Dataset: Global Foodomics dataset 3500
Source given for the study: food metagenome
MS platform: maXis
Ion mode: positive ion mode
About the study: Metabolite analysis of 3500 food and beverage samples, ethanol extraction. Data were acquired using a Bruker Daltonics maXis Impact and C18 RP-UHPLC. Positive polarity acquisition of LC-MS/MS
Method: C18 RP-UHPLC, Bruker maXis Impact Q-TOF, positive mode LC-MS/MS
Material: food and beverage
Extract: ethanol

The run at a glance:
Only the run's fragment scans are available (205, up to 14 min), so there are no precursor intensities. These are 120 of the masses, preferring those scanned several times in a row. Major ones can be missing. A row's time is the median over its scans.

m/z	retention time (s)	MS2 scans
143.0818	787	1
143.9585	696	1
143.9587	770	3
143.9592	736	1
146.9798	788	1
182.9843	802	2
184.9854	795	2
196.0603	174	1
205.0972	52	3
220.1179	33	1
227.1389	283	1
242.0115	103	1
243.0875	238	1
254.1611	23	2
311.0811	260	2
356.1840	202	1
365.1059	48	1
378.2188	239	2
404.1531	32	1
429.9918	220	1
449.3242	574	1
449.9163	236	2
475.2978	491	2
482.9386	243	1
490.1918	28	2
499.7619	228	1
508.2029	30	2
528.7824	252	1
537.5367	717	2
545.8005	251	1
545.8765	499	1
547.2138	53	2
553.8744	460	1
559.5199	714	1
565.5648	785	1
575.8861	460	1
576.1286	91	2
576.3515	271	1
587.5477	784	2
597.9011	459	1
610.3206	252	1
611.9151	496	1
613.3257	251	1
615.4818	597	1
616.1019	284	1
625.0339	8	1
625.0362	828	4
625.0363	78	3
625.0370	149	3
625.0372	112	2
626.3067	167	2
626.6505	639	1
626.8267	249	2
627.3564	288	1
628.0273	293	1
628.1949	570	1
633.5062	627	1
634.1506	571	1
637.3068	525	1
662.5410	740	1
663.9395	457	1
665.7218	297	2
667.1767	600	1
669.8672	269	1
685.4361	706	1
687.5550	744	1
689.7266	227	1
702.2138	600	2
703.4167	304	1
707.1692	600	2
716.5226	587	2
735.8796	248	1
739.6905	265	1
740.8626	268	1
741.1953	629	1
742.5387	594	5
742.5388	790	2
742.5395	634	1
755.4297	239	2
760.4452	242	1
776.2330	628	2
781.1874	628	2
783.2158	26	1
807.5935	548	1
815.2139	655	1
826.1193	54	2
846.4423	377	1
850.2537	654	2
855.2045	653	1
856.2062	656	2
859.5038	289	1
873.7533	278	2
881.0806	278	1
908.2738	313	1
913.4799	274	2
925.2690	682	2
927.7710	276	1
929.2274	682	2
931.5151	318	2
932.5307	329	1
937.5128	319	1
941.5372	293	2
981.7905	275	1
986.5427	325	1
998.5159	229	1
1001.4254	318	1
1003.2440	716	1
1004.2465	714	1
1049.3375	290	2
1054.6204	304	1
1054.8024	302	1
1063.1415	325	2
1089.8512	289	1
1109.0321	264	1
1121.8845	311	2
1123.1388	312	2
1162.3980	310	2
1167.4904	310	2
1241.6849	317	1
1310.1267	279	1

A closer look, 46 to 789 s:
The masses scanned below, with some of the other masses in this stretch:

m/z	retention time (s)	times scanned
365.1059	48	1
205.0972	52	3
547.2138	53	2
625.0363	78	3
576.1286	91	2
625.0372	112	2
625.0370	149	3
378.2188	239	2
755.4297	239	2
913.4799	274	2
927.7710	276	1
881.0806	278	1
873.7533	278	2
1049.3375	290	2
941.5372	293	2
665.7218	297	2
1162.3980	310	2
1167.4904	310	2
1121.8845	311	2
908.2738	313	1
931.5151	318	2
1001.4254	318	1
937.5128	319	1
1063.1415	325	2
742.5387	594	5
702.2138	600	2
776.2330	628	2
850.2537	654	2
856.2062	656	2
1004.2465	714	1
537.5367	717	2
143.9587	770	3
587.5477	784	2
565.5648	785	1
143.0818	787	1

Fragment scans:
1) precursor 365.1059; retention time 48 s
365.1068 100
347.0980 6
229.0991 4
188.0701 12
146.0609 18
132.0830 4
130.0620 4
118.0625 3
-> Tentative composition C12H22NaO11+. This scan alone may not settle the call.

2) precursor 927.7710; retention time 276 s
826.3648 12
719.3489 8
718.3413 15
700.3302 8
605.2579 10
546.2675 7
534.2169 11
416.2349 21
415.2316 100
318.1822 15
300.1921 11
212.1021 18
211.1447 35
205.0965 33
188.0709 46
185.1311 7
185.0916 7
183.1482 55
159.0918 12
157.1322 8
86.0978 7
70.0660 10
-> Small ions: 159.0918 C10H11N2+, 70.0660 C4H8N+.

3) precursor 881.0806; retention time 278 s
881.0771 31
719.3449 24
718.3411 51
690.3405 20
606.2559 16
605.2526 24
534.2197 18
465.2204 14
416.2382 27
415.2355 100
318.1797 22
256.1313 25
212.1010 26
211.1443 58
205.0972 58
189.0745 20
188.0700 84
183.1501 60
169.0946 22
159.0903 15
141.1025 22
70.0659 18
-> Small ions: 141.1025 C7H13N2O+, 70.0659 C4H8N+.

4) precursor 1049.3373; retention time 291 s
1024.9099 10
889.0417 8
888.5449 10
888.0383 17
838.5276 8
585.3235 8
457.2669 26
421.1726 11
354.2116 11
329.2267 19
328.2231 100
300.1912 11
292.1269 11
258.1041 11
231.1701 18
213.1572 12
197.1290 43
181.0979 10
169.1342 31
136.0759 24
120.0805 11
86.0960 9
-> Small ions: 169.1342 C9H17N2O+, 120.0805 C8H10N+, 86.0960 C5H12N+.

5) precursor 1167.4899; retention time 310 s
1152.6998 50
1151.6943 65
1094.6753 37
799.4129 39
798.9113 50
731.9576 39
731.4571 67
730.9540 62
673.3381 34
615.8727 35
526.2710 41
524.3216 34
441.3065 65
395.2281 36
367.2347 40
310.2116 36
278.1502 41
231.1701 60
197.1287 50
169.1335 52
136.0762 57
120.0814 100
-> Small ions: 136.0762 C8H10NO+, 120.0814 C8H10N+.

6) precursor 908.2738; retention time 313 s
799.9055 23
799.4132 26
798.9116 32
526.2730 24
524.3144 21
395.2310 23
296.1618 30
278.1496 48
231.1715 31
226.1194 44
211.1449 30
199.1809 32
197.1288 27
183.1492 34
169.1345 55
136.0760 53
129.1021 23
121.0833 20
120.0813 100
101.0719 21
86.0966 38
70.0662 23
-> Small ions: 169.1345 C9H17N2O+, 136.0760 C8H10NO+, 120.0813 C8H10N+, 101.0719 C4H9N2O+, 86.0966 C5H12N+, 70.0662 C4H8N+.

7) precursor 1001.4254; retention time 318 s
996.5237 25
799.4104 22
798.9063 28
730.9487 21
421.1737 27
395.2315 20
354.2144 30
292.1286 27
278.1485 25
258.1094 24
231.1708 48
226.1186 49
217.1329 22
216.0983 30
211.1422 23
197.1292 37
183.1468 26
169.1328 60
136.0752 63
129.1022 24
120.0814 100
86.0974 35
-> Small ions: 120.0814 C8H10N+, 86.0974 C5H12N+.

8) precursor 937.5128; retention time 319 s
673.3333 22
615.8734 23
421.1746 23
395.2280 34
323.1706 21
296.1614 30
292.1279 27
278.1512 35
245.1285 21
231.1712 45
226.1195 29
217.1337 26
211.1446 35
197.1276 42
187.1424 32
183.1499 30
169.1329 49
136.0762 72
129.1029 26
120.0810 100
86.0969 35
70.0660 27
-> Small ions: 136.0762 C8H10NO+, 129.1029 C6H13N2O+, 120.0810 C8H10N+, 86.0969 C5H12N+, 70.0660 C4H8N+.

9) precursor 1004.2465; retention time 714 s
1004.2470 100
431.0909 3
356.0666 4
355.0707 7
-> Reads as siloxane background ion. This scan alone may not settle the call.

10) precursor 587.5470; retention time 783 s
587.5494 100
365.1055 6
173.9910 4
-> Reads as inorganic or metal-containing ion. This scan alone may not settle the call.

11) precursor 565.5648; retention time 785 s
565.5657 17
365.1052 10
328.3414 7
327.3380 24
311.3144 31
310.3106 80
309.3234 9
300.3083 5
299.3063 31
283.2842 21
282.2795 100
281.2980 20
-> Tentatively N-[2-(hexadecanoylamino)ethyl]octadecanamide, CCCCCCCCCCCCCCCCCC(=O)NCCNC(=O)CCCCCCCCCCCCCCC or a related isomer (C36H72N2O2, [M+H]+). Likely class: Fatty Acyls.
Annotated peaks:
- 565.5657: C36H73N2O2+ precursor
- 327.3380: C20H43N2O+
- 310.3106: C20H40NO+
- 299.3063: C18H39N2O+
- 282.2795: C18H36NO+

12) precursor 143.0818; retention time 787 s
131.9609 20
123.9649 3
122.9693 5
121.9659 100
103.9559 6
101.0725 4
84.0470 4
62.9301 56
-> Tentative composition C6H11N2O2+. Some main peaks are unassigned, so the spectrum may be mixed.

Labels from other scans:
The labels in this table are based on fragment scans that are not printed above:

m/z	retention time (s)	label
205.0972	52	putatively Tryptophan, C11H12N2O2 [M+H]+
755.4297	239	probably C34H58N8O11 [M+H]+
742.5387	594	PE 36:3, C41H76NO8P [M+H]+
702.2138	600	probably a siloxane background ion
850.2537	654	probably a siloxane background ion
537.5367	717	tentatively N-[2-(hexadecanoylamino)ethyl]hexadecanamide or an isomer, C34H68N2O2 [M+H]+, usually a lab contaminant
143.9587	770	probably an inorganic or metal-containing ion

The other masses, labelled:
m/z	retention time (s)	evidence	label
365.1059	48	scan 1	tentatively C12H22NaO11+
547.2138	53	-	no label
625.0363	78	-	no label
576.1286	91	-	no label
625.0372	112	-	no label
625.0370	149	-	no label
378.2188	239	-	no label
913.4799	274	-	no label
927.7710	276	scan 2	no label
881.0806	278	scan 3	no label
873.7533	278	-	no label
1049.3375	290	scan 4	no label
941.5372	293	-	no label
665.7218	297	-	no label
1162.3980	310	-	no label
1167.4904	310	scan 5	no label
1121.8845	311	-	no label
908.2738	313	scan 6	no label
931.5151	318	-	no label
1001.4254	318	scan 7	no label
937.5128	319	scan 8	no label
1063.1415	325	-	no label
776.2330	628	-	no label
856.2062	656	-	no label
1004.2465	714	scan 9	probably a siloxane background ion
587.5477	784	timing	probably [M+Na]+ of the molecule that gives 565.5648 (tentatively N-[2-(hexadecanoylamino)ethyl]octadecanamide or an isomer), usually a lab contaminant
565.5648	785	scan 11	tentatively N-[2-(hexadecanoylamino)ethyl]octadecanamide or an isomer, C36H72N2O2 [M+H]+, usually a lab contaminant
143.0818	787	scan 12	tentatively C6H11N2O2+ (the spectrum may be mixed)

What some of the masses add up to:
- At 785 s, 2 masses probably come from one molecule, tentatively N-[2-(hexadecanoylamino)ethyl]octadecanamide or an isomer (C36H72N2O2), usually a lab contaminant: 565.5648 [M+H]+ and 587.5477 [M+Na]+.